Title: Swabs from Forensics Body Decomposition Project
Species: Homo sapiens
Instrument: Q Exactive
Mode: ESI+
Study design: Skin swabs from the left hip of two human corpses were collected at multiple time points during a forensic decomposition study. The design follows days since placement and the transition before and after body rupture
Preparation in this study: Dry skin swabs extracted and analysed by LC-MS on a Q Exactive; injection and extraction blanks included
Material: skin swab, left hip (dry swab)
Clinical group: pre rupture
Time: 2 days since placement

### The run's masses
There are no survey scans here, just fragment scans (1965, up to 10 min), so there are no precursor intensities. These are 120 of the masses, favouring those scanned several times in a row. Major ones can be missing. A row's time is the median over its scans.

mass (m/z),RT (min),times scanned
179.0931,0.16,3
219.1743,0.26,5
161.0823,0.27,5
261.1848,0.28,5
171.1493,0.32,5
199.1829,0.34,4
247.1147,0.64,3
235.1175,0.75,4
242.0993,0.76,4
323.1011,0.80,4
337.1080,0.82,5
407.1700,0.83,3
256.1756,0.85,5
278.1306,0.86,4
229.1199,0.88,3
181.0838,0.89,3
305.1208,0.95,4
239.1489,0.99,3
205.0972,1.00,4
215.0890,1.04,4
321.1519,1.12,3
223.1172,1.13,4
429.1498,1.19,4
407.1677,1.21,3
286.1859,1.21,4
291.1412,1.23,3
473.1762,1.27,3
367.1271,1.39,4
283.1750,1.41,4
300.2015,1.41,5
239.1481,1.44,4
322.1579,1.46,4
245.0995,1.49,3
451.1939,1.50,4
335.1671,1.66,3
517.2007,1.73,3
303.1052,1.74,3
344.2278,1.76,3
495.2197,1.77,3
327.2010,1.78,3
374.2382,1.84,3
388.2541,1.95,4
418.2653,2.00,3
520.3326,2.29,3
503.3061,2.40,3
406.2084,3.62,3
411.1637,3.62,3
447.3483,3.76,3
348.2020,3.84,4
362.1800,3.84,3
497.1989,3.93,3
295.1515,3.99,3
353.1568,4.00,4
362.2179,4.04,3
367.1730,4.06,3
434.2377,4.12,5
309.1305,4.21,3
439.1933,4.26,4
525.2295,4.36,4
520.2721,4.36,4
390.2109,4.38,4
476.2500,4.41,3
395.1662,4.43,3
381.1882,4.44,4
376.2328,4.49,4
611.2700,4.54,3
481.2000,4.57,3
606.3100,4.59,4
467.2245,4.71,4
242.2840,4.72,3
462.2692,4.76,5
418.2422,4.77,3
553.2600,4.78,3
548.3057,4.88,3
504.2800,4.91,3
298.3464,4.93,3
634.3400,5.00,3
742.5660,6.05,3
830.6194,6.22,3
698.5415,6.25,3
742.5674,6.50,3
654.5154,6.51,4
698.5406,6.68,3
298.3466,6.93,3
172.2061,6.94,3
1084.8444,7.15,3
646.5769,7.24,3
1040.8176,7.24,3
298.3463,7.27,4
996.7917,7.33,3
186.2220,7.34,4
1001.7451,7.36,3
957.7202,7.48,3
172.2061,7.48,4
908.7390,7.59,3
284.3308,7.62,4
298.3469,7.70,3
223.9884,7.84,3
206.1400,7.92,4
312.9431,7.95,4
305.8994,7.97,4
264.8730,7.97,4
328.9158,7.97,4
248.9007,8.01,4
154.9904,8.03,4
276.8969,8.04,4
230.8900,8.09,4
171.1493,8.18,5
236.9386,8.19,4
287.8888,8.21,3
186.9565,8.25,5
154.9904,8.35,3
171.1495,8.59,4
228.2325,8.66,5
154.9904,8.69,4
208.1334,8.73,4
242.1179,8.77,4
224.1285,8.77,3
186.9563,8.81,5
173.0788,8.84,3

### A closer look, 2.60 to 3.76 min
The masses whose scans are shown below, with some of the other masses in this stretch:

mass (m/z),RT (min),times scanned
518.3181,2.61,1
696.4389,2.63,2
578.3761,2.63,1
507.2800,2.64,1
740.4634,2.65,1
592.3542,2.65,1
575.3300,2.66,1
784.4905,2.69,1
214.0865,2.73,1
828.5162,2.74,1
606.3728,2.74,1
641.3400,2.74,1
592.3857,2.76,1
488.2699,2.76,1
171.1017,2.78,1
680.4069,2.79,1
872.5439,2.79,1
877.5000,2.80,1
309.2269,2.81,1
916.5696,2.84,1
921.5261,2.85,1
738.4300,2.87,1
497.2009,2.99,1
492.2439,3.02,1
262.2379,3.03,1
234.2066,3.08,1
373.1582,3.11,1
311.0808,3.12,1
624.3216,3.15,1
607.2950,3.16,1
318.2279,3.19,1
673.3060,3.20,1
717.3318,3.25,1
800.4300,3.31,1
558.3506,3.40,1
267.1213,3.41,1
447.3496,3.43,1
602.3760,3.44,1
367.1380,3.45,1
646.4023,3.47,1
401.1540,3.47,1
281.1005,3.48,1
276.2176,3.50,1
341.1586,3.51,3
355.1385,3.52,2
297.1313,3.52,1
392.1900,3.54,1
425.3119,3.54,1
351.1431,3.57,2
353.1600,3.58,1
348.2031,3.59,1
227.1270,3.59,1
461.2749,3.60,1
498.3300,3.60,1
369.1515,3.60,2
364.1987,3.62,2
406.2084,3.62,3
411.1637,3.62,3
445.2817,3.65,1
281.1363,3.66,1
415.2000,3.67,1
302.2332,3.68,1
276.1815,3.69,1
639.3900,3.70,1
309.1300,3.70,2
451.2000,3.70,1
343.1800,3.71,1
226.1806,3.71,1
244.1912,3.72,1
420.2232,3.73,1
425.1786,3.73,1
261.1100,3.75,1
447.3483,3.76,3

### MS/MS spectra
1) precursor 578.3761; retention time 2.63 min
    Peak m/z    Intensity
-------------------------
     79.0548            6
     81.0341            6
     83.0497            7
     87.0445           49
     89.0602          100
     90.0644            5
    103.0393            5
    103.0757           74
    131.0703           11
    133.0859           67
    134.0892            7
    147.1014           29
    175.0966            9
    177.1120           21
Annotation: Tentatively COCCOCCOCCOCCOCCOCCOCCOCCOCCOCCOCCOCCO (C25H52O13, [M+NH4]+). Confidence 0.69. Class: Organooxygen compounds.
Peaks:
  79.0548 C6H7+
  81.0341 C5H5O+
  83.0497 C5H7O+
  87.0445 C4H7O2+
  89.0602 C4H9O2+
  103.0393 C4H7O3+
  103.0757 C5H11O2+
  131.0703 C6H11O3+
  147.1014 C7H15O3+
  175.0966 C8H15O4+
Candidates for C25H52O13 [M+NH4]+, with the chance of each:
  COCCOCCOCCOCCOCCOCCOCCOCCOCCOCCOCCOCCO: 69%
  not listed: 31%

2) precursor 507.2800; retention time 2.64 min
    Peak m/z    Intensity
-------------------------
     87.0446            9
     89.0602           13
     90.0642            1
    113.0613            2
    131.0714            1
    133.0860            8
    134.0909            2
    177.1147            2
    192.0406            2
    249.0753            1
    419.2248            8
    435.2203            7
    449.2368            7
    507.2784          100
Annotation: Ion formula probably C24H43O11+. Confidence 0.82.
Peaks:
  87.0446 C4H7O2+
  89.0602 C4H9O2+
  131.0714 C6H11O3+
  249.0753 C13H13O5+
  449.2368 C21H37O10+ loss of C3H6O
  507.2784 precursor
Candidates for C24H42O11 [M+H]+, with the chance of each:
  OCCOCCOCCOCCOc1ccc(OCCOCCOCCO)c(CCOCCO)c1: 12%
  OCCOCCOCCOCCOCCOCCOCCOCCOCC(O)Oc1ccccc1: 7%
  OCCOCCOCCOCCOCCOCCOCCOCCOC(CO)Oc1ccccc1: 4%
  not listed: 77%

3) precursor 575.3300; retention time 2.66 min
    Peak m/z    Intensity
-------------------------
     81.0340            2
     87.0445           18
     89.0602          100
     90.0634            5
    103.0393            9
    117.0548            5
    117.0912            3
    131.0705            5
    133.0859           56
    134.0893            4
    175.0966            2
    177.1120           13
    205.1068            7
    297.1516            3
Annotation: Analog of HO-PEG13-OH (OCCOCCOCCOCCOCCOCCOCCOCCOCCOCCOCCOCCOCCO); mass difference -16.0313, -CH4. 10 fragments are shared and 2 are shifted. So [M+H]+ of C25H50O14. The formula is firmer than the structure.
Peaks:
  87.0445 C4H7O2+
  89.0602 C4H9O2+
  117.0548 C5H9O3+
  117.0912 C6H13O2+
  131.0705 C6H11O3+
  175.0966 C8H15O4+
  205.1068 C9H17O5+

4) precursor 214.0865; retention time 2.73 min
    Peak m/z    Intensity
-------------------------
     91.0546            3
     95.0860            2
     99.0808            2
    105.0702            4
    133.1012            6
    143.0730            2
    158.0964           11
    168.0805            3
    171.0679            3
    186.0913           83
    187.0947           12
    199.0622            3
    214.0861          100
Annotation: The ion is C13H12NO2+. Confidence 1.00.
Peaks:
  105.0702 C8H9+
  158.0964 C11H12N+ loss of C2O2
  186.0913 C12H12NO+ loss of CO
  214.0861 precursor

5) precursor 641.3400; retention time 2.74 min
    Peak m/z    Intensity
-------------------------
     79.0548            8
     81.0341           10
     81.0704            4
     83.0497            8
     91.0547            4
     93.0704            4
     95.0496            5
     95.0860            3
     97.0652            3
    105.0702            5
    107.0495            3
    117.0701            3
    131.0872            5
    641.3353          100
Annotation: Small ions: 117.0701 C9H9+, 107.0495 C7H7O+, 105.0702 C8H9+, 97.0652 C6H9O+, 95.0860 C7H11+, 95.0496 C6H7O+, 93.0704 C7H9+, 91.0547 C7H7+, 83.0497 C5H7O+, 81.0704 C6H9+, 81.0341 C5H5O+, 79.0548 C6H7+. Commonly read as 91.0547 (benzyl or tropylium), though other structures fit. Formula: undetermined. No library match.

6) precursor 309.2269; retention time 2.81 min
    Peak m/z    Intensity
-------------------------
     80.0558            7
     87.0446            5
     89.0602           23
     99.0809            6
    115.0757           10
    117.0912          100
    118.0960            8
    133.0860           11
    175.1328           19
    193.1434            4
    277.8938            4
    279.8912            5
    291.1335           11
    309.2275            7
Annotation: Ion C15H33O6+, likely [M+H]+ of C15H32O6; structure open. Confidence 0.99.
Peaks:
  87.0446 C4H7O2+
  89.0602 C4H9O2+
  99.0809 C6H11O+
  115.0757 C6H11O2+
  117.0912 C6H13O2+
  175.1328 C9H19O3+
  193.1434 C9H21O4+
  309.2275 precursor
Candidates for C15H32O6 [M+H]+, with the chance of each:
  OCCCOCCCOCCCOCCCOCCCO: 9%
  PPG (5), CC(O)COC(C)COC(C)COC(C)COC(C)CO: 4%
  not listed: 87%

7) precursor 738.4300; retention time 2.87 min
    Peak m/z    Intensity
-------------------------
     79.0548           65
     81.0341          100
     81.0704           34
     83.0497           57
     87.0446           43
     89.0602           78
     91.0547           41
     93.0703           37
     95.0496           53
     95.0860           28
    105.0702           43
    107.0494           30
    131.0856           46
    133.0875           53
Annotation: Small ions: 131.0856 C10H11+, 107.0494 C7H7O+, 105.0702 C8H9+, 95.0860 C7H11+, 95.0496 C6H7O+, 93.0703 C7H9+, 91.0547 C7H7+, 89.0602 C4H9O2+, 87.0446 C4H7O2+, 83.0497 C5H7O+, 81.0704 C6H9+, 81.0341 C5H5O+, 79.0548 C6H7+. Commonly read as 91.0547 (benzyl or tropylium), 89.0602 (polyethylene glycol unit), though other structures fit. Candidate ion formulas, none certain: C35H64NO15+ 0.17. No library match.

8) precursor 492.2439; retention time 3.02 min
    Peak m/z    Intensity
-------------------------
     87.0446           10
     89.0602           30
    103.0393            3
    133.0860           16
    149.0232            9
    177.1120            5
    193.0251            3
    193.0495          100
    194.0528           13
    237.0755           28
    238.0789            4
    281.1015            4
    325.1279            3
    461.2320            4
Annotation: Ion C22H38NO11+, likely [M+NH4]+ of C22H34O11; structure open. Confidence 0.94. Class: Benzene and substituted derivatives.
Peaks:
  87.0446 C4H7O2+
  89.0602 C4H9O2+
  149.0232 C8H5O3+
  193.0495 C10H9O4+
  237.0755 C12H13O5+

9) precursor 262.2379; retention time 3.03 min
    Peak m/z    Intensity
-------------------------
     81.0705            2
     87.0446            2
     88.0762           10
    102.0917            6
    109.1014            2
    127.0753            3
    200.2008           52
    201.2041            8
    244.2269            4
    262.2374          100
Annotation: The ion is C14H32NO3+. Confidence 1.00. Class: Organonitrogen compounds.
Peaks:
  87.0446 C4H7O2+
  88.0762 C4H10NO+
  102.0917 C5H12NO+
  127.0753 C7H11O2+
  200.2008 C12H26NO+ loss of C2H6O2
  244.2269 C14H30NO2+ loss of H2O
  262.2374 precursor

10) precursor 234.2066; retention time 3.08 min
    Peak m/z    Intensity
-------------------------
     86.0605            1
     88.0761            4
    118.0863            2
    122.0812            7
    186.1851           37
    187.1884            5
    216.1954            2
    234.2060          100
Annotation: The ion is C12H28NO3+. Confidence 0.99.
Peaks:
  88.0761 C4H10NO+
  118.0863 C5H12NO2+
  122.0812 C4H12NO3+
  186.1851 C11H24NO+ loss of CH4O2
  216.1954 C12H26NO2+ loss of H2O
  234.2060 precursor

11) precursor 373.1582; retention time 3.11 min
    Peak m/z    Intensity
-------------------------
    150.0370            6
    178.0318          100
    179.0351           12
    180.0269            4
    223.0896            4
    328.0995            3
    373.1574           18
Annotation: [M+H]+ of Desacetyldiltiazem (C20H24N2O3S); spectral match. COc1ccc(C2Sc3ccccc3N(CCN(C)C)C(=O)C2O)cc1. Belongs to Organoheterocyclic compounds / Benzothiazepines.
Peaks:
  150.0370 C8H8NS+
  178.0318 C9H8NOS+
  223.0896 C11H15N2OS+
  328.0995 C18H18NO3S+ loss of C2H7N
  373.1574 precursor

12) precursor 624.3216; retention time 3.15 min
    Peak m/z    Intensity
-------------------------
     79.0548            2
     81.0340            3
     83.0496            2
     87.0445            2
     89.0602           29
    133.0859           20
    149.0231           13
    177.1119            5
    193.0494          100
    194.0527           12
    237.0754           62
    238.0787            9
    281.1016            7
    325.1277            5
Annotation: [M+NH4]+ of C28H46O14; a weak lead is O=C(OCCOCCOCCOCCOCCO)c1ccc(C(=O)OCCOCCOCCOCCOCCO)cc1 or something close to it. Confidence 0.51. Class: Benzene and substituted derivatives.
Peaks:
  89.0602 C4H9O2+
  149.0231 C8H5O3+
  193.0494 C10H9O4+
  237.0754 C12H13O5+
  281.1016 C14H17O6+
  325.1277 C16H21O7+
Candidates for C28H46O14 [M+NH4]+, with the chance of each:
  O=C(OCCOCCOCCOCCOCCO)c1ccc(C(=O)OCCOCCOCCOCCOCCO)cc1: 33%
  O=C(OCCOCCOCCOCCOCCO)c1ccccc1C(=O)OCCOCCOCCOCCOCCO (in silico): 4%
  not listed: 63%

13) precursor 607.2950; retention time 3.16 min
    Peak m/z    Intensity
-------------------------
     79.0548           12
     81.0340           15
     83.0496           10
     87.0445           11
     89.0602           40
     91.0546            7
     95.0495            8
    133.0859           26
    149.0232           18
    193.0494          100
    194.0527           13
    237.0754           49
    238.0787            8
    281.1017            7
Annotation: Elutes with scan 12, and together they fit one molecule, C28H46O14, as [M+NH4]+ there and [M+H]+ here. The ion is then C28H47O14+.
Peaks:
  79.0548 C6H7+
  81.0340 C5H5O+
  83.0496 C5H7O+
  87.0445 C4H7O2+
  89.0602 C4H9O2+
  91.0546 C7H7+
  95.0495 C6H7O+
  149.0232 C8H5O3+
  193.0494 C10H9O4+
  237.0754 C12H13O5+
  281.1017 C14H17O6+

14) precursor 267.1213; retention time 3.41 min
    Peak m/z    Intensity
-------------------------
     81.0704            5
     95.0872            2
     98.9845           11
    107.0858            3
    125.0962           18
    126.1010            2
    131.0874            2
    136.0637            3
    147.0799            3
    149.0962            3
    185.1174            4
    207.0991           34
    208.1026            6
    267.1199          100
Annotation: Ion C12H20NaO5+, likely [M+Na]+ of C12H20O5; structure open. Confidence 0.92.
Peaks:
  81.0704 C6H9+
  107.0858 C8H11+
  125.0962 C8H13O+
  147.0799 C10H11O+
  149.0962 C10H13O+
  185.1174 C10H17O3+ loss of C2H3NaO2
  207.0991 C10H16NaO3+ loss of C2H4O2
  267.1199 precursor
Candidates for C12H20O5 [M+Na]+, with the chance of each:
  [(3R,5R,6S)-5-acetyloxy-2,4,6-trimethyloxan-3-yl] acetate, CC(=O)OC1C(C)OC(C)C(OC(C)=O)C1C: 9%
  [(4S,5R)-2-acetyloxy-4,5,6-trimethyloxan-3-yl] acetate, CC(=O)OC1OC(C)C(C)C(C)C1OC(C)=O: 8%
  CC(=O)OC1C(C)OC(C)C(C)C1OC(C)=O: 6%
  (4-acetyloxy-3,6-dimethyloxan-2-yl)methyl acetate, CC(=O)OCC1OC(C)CC(OC(C)=O)C1C: 5%
  CC(=O)OC1OC(C)C(OC(C)=O)C(C)C1C: 5%
  not listed: 67%

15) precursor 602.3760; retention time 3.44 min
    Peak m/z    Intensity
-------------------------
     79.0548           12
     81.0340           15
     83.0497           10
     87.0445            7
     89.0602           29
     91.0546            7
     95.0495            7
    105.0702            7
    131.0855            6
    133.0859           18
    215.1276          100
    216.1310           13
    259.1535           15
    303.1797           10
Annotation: Ion C27H56NO13+, likely [M+NH4]+ of C27H52O13; structure open. Confidence 0.93.
Peaks:
  79.0548 C6H7+
  81.0340 C5H5O+
  83.0497 C5H7O+
  87.0445 C4H7O2+
  89.0602 C4H9O2+
  91.0546 C7H7+
  95.0495 C6H7O+
  105.0702 C8H9+
  131.0855 C10H11+
  215.1276 C11H19O4+
  259.1535 C13H23O5+
  303.1797 C15H27O6+
Candidates for C27H52O13 [M+NH4]+, with the chance of each:
  O=C(O)CCCCCCCC(=O)OCCOCCOCCOCCOCCOCCOCCOCCOCCO (in silico): 15%
  O=C(CCCCCCCC(=O)OCCOCCOCCOCCOCCO)OCCOCCOCCOCCO (in silico): 7%
  not listed: 78%

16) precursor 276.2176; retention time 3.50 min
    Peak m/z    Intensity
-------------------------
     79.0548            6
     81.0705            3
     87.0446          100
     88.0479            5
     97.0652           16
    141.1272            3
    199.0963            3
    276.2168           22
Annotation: Ion formula probably C14H30NO4+. Confidence 0.57.
Peaks:
  79.0548 C6H7+
  87.0446 C4H7O2+
  97.0652 C6H9O+
  276.2168 precursor

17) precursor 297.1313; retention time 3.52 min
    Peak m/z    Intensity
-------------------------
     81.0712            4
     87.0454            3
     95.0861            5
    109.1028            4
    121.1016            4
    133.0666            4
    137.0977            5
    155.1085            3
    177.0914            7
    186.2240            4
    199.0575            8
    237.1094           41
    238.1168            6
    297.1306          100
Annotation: Ion C13H22NaO6+, likely [M+Na]+ of C13H22O6; structure open. Confidence 0.97.
Peaks:
  95.0861 C7H11+
  121.1016 C9H13+
  177.0914 C11H13O2+
  199.0575 C7H12NaO5+ loss of C6H10O
  237.1094 C11H18NaO4+ loss of C2H4O2
  297.1306 precursor

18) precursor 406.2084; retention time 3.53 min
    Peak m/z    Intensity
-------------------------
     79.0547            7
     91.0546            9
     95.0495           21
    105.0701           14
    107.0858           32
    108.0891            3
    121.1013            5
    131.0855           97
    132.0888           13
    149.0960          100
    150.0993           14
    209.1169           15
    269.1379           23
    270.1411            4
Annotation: Ion C18H32NO9+, likely [M+NH4]+ of C18H28O9; structure open. Confidence 0.97.
Peaks:
  79.0547 C6H7+
  91.0546 C7H7+
  95.0495 C6H7O+
  105.0701 C8H9+
  107.0858 C8H11+
  121.1013 C9H13+
  131.0855 C10H11+
  149.0960 C10H13O+
  209.1169 C12H17O3+
  269.1379 C14H21O5+
Candidates for C18H28O9 [M+NH4]+, with the chance of each:
  CC(=O)OCC(OC(C)=O)C1(C)CCC(C(C)(COC(C)=O)OC(C)=O)O1: 11%
  not listed: 89%

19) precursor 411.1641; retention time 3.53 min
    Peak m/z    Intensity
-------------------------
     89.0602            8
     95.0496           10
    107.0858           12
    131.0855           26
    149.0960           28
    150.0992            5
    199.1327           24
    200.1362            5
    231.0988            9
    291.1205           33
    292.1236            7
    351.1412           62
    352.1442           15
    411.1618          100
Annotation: Comes out with scan 18, and together they fit one molecule, C18H28O9, as [M+NH4]+ there and [M+Na]+ here. That would make the ion C18H28NaO9+.
Peaks:
  89.0602 C4H9O2+
  95.0496 C6H7O+
  107.0858 C8H11+
  131.0855 C10H11+
  149.0960 C10H13O+
  199.1327 C11H19O3+
  231.0988 C12H16NaO3+
  291.1205 C14H20NaO5+
  351.1412 C16H24NaO7+ loss of C2H4O2
  411.1618 precursor
Candidates for C18H28O9 [M+Na]+, with the chance of each:
  CC(=O)OCC(OC(C)=O)C1(C)CCC(C(C)(COC(C)=O)OC(C)=O)O1: 9%
  CC(=O)OCC(C)C(OC(C)=O)C1OC(OC(C)=O)CC(OC(C)=O)C1C: 3%
  not listed: 88%

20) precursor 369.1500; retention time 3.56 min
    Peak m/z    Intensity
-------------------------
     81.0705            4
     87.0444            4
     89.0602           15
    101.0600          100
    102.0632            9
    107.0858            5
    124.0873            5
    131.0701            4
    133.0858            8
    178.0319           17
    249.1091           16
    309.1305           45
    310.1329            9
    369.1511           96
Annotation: Ion C16H26NaO8+, likely [M+Na]+ of C16H26O8; structure open. Confidence 0.92.
Peaks:
  81.0705 C6H9+
  89.0602 C4H9O2+
  101.0600 C5H9O2+
  107.0858 C8H11+
  249.1091 C12H18NaO4+
  309.1305 C14H22NaO6+ loss of C2H4O2
  369.1511 precursor

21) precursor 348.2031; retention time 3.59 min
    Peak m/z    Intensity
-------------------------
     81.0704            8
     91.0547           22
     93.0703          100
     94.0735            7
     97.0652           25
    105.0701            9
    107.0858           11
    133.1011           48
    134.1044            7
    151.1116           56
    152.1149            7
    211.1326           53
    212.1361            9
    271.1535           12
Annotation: Ion C16H30NO7+, likely [M+NH4]+ of C16H26O7; structure open. Confidence 0.99.
Peaks:
  81.0704 C6H9+
  91.0547 C7H7+
  93.0703 C7H9+
  97.0652 C6H9O+
  105.0701 C8H9+
  107.0858 C8H11+
  151.1116 C10H15O+
  211.1326 C12H19O3+
  271.1535 C14H23O5+ loss of C2H7NO2

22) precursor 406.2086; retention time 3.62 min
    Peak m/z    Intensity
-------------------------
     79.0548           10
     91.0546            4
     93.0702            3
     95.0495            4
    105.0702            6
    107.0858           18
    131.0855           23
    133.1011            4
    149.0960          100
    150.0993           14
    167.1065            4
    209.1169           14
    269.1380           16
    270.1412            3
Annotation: Ion C18H32NO9+, likely [M+NH4]+ of C18H28O9; structure open. Confidence 0.98.
Peaks:
  79.0548 C6H7+
  91.0546 C7H7+
  95.0495 C6H7O+
  105.0702 C8H9+
  107.0858 C8H11+
  131.0855 C10H11+
  149.0960 C10H13O+
  167.1065 C10H15O2+
  209.1169 C12H17O3+
  269.1380 C14H21O5+
Candidates for C18H28O9 [M+NH4]+, with the chance of each:
  CC(=O)OCC(OC(C)=O)C1(C)CCC(C(C)(COC(C)=O)OC(C)=O)O1: 11%
  not listed: 89%

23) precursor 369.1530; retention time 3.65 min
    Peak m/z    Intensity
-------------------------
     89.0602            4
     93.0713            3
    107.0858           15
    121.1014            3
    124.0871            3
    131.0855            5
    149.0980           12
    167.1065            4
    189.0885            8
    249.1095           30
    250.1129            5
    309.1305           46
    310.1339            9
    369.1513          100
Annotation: Ion C16H26NaO8+, likely [M+Na]+ of C16H26O8; structure open. Confidence 0.93.
Peaks:
  89.0602 C4H9O2+
  107.0858 C8H11+
  121.1014 C9H13+
  131.0855 C10H11+
  167.1065 C10H15O2+
  189.0885 C10H14NaO2+
  249.1095 C12H18NaO4+
  309.1305 C14H22NaO6+ loss of C2H4O2
  369.1513 precursor

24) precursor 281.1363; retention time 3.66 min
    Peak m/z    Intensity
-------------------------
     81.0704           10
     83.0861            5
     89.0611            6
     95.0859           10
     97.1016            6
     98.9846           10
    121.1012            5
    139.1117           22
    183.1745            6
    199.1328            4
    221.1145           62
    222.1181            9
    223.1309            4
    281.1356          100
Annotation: Ion C13H22NaO5+, likely [M+Na]+ of C13H22O5; structure open. Confidence 0.99.
Peaks:
  81.0704 C6H9+
  83.0861 C6H11+
  95.0859 C7H11+
  97.1016 C7H13+
  121.1012 C9H13+
  139.1117 C9H15O+
  199.1328 C11H19O3+ loss of C2H3NaO2
  221.1145 C11H18NaO3+ loss of C2H4O2
  223.1309 C11H20NaO3+ loss of C2H2O2
  281.1356 precursor

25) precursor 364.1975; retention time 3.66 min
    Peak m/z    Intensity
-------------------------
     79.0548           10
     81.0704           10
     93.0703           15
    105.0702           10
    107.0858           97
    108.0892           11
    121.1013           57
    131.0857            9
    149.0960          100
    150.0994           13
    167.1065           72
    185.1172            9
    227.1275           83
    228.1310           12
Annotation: Ion C16H30NO8+, likely [M+NH4]+ of C16H26O8; structure open. Confidence 0.98. Class: Carboxylic acids and derivatives.
Peaks:
  79.0548 C6H7+
  81.0704 C6H9+
  93.0703 C7H9+
  105.0702 C8H9+
  107.0858 C8H11+
  121.1013 C9H13+
  131.0857 C10H11+
  149.0960 C10H13O+
  167.1065 C10H15O2+
  185.1172 C10H17O3+
  227.1275 C12H19O4+

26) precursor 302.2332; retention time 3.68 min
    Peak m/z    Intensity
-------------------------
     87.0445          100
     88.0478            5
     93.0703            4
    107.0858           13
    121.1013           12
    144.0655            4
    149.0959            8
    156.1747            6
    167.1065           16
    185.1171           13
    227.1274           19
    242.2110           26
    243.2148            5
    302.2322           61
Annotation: The ion is C16H32NO4+. Confidence 0.98.
Peaks:
  87.0445 C4H7O2+
  93.0703 C7H9+
  107.0858 C8H11+
  121.1013 C9H13+
  149.0959 C10H13O+
  156.1747 C10H22N+
  185.1171 C10H17O3+
  242.2110 C14H28NO2+ loss of C2H4O2
  302.2322 precursor

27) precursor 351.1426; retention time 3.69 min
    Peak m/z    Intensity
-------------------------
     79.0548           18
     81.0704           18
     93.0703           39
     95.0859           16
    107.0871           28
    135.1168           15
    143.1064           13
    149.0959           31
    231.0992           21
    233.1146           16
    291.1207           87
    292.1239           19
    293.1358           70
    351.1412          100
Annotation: Ion C16H24NaO7+, likely [M+Na]+ of C16H24O7; structure open. Confidence 0.97.
Peaks:
  79.0548 C6H7+
  81.0704 C6H9+
  93.0703 C7H9+
  95.0859 C7H11+
  135.1168 C10H15+
  143.1064 C8H15O2+
  149.0959 C10H13O+
  231.0992 C12H16NaO3+
  233.1146 C12H18NaO3+
  291.1207 C14H20NaO5+ loss of C2H4O2
  293.1358 C14H22NaO5+ loss of C2H2O2
  351.1412 precursor

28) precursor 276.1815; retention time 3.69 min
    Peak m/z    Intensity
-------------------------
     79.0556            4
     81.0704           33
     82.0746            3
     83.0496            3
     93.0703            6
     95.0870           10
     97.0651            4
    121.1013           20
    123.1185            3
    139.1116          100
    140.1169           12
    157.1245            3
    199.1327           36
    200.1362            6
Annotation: Comes out with scan 24, and the two masses fit one molecule, C13H22O5, as [M+Na]+ there and [M+NH4]+ here. So this ion is probably C13H26NO5+.
Peaks:
  81.0704 C6H9+
  93.0703 C7H9+
  121.1013 C9H13+
  139.1116 C9H15O+
  199.1327 C11H19O3+ loss of C2H7NO2

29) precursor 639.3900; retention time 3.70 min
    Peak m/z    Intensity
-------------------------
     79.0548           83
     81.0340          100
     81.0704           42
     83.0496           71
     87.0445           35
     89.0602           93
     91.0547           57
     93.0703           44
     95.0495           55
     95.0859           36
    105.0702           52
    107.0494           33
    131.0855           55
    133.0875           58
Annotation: Candidate ion formulas, none certain: C38H55O8+ 0.59. Top candidate: [M+H]+ of C38H54O8. If C38H55O8+: assigned ions: 131.0855 C10H11+, 107.0494 C7H7O+, 105.0702 C8H9+, 95.0859 C7H11+, 95.0495 C6H7O+, 93.0703 C7H9+, 91.0547 C7H7+, 87.0445 C4H7O2+, 83.0496 C5H7O+, 81.0704 C6H9+, 81.0340 C5H5O+, 79.0548 C6H7+. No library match.

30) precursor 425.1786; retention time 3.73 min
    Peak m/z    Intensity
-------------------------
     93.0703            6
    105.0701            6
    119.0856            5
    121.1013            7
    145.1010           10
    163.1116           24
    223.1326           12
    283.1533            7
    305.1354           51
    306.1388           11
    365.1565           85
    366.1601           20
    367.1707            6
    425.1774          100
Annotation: Ion C19H30NaO9+, likely [M+Na]+ of C19H30O9; structure open. Confidence 0.96.
Peaks:
  93.0703 C7H9+
  105.0701 C8H9+
  119.0856 C9H11+
  121.1013 C9H13+
  145.1010 C11H13+
  163.1116 C11H15O+
  223.1326 C13H19O3+
  305.1354 C15H22NaO5+
  365.1565 C17H26NaO7+ loss of C2H4O2
  425.1774 precursor
Candidates for C19H30O9 [M+Na]+, with the chance of each:
  CCC(OC(C)=O)C(C)C1OC(OC(C)=O)(C(=O)OC)CC(OC(C)=O)C1C: 7%
  CC(=O)OCC(OC(C)=O)C(OC(C)=O)C1OC(C)(C)CC(OC(C)=O)C1C: 5%
  CCC(OC(C)=O)C(OC(C)=O)C1OC(C)(C(=O)OC)CC(OC(C)=O)C1C: 4%
  CCC(OC(C)=O)C(OC(C)=O)C1OC(OC(C)=O)(C(=O)OC)CC(C)C1C: 4%
  not listed: 80%

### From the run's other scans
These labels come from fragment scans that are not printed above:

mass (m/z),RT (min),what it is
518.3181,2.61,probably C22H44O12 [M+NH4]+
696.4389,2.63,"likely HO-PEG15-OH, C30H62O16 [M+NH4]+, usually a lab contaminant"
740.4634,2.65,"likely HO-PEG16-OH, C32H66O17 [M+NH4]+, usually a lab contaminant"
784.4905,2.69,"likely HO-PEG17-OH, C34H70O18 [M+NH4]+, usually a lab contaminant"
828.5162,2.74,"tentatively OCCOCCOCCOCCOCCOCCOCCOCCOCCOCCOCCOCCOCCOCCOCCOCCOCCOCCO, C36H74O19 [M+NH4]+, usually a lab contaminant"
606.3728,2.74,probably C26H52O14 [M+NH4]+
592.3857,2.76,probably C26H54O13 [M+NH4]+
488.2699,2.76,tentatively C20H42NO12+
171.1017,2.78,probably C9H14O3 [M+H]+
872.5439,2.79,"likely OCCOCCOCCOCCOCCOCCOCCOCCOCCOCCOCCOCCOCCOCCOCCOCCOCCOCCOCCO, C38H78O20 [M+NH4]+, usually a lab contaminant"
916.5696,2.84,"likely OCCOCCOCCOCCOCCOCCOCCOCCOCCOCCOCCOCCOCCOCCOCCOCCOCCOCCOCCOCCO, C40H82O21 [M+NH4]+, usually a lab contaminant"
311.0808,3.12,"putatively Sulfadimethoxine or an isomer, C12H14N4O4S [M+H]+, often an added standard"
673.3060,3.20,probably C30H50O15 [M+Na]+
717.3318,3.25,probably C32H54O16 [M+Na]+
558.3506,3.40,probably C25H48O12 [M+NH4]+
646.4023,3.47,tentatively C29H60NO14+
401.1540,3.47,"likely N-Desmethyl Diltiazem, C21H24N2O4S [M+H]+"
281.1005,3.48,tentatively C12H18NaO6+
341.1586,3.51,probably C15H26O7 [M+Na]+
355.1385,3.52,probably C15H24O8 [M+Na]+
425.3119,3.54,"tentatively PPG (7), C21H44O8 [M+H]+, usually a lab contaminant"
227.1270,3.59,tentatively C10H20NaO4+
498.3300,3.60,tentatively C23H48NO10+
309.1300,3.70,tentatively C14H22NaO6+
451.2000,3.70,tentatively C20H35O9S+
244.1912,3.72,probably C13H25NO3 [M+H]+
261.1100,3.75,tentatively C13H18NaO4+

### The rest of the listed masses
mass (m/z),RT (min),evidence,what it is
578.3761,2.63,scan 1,"tentatively COCCOCCOCCOCCOCCOCCOCCOCCOCCOCCOCCOCCO, C25H52O13 [M+NH4]+, usually a lab contaminant"
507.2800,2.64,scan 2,tentatively C24H43O11+
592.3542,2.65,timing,probably [M+NH4]+ of the molecule that gives 575.3300 (C25H50O14)
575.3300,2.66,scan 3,probably C25H50O14 [M+H]+
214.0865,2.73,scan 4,C13H12NO2+
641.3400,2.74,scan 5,unknown
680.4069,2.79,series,"probably a PEG-type polymer or detergent, one of a series with steps of C2H4O"
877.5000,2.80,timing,"probably [M+Na]+ of the molecule that gives 872.5439 (C38H78O20), usually a lab contaminant"
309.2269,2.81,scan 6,probably C15H32O6 [M+H]+
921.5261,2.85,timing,"probably [M+Na]+ of the molecule that gives 916.5696 (C40H82O21), usually a lab contaminant"
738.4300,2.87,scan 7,unknown
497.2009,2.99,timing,"probably [M+Na]+ of the molecule that gives 492.2439 (C22H34O11), in a PEG-type series, so probably a contaminant"
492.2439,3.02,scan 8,"probably C22H34O11 [M+NH4]+, in a PEG-type series, so probably a contaminant"
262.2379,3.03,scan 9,C14H32NO3+
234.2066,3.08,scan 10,C12H28NO3+
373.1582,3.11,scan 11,"putatively Desacetyldiltiazem, C20H24N2O3S [M+H]+"
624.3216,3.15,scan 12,"tentatively O=C(OCCOCCOCCOCCOCCO)c1ccc(C(=O)OCCOCCOCCOCCOCCO)cc1 or an isomer, C28H46O14 [M+NH4]+, usually a lab contaminant"
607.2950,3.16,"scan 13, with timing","probably [M+H]+ of the molecule that gives 624.3216 (C28H46O14), usually a lab contaminant"
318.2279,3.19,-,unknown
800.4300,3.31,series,"probably a PEG-type polymer or detergent, one of a series with steps of C2H4O"
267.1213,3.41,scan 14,probably C12H20O5 [M+Na]+
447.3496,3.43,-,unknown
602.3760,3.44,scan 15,probably C27H52O13 [M+NH4]+
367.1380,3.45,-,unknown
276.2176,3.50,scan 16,tentatively C14H30NO4+
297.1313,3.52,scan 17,probably C13H22O6 [M+Na]+
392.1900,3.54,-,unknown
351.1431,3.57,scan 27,probably C16H24O7 [M+Na]+
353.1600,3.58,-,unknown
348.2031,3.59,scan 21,probably C16H26O7 [M+NH4]+
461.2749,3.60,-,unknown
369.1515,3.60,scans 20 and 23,probably C16H26O8 [M+Na]+
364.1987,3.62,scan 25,probably C16H26O8 [M+NH4]+
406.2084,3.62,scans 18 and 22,probably C18H28O9 [M+NH4]+
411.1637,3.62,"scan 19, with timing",probably [M+Na]+ of the molecule that gives 406.2084 (C18H28O9)
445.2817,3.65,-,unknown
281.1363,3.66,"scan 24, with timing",probably [M+Na]+ of the molecule that gives 276.1815 (C13H22O5)
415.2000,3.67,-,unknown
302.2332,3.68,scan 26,C16H32NO4+
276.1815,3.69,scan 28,probably C13H22O5 [M+NH4]+
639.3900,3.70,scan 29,unknown
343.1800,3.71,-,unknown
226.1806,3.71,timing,probably [M+H-H2O]+ of the molecule that gives 244.1912 (C13H25NO3)
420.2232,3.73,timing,probably [M+NH4]+ of the molecule that gives 425.1786 (C19H30O9)
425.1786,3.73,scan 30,probably C19H30O9 [M+Na]+
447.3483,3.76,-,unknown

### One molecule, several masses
- At 2.66 min, 2 masses probably come from one molecule, C25H50O14: 575.3300 [M+H]+ and 592.3542 [M+NH4]+.
- At 2.79 min, 2 masses probably come from one molecule, likely OCCOCCOCCOCCOCCOCCOCCOCCOCCOCCOCCOCCOCCOCCOCCOCCOCCOCCOCCO (C38H78O20), usually a lab contaminant: 872.5439 [M+NH4]+ and 877.5000 [M+Na]+.
- At 2.84 min, 2 masses probably come from one molecule, likely OCCOCCOCCOCCOCCOCCOCCOCCOCCOCCOCCOCCOCCOCCOCCOCCOCCOCCOCCOCCO (C40H82O21), usually a lab contaminant: 916.5696 [M+NH4]+ and 921.5261 [M+Na]+.
- At 3.02 min, 2 masses probably come from one molecule, C22H34O11, in a PEG-type series, so probably a contaminant: 492.2439 [M+NH4]+ and 497.2009 [M+Na]+.
- At 3.15 min, 2 masses probably come from one molecule, tentatively O=C(OCCOCCOCCOCCOCCO)c1ccc(C(=O)OCCOCCOCCOCCOCCO)cc1 or an isomer (C28H46O14), usually a lab contaminant: 624.3216 [M+NH4]+ and 607.2950 [M+H]+.
- At 3.62 min, 2 masses probably come from one molecule, C18H28O9: 406.2084 [M+NH4]+ and 411.1637 [M+Na]+.
- At 3.69 min, 2 masses probably come from one molecule, C13H22O5: 276.1815 [M+NH4]+ and 281.1363 [M+Na]+.
- At 3.72 min, 2 masses probably come from one molecule, C13H25NO3: 244.1912 [M+H]+ and 226.1806 [M+H-H2O]+.
- At 3.73 min, 2 masses probably come from one molecule, C19H30O9: 425.1786 [M+Na]+ and 420.2232 [M+NH4]+.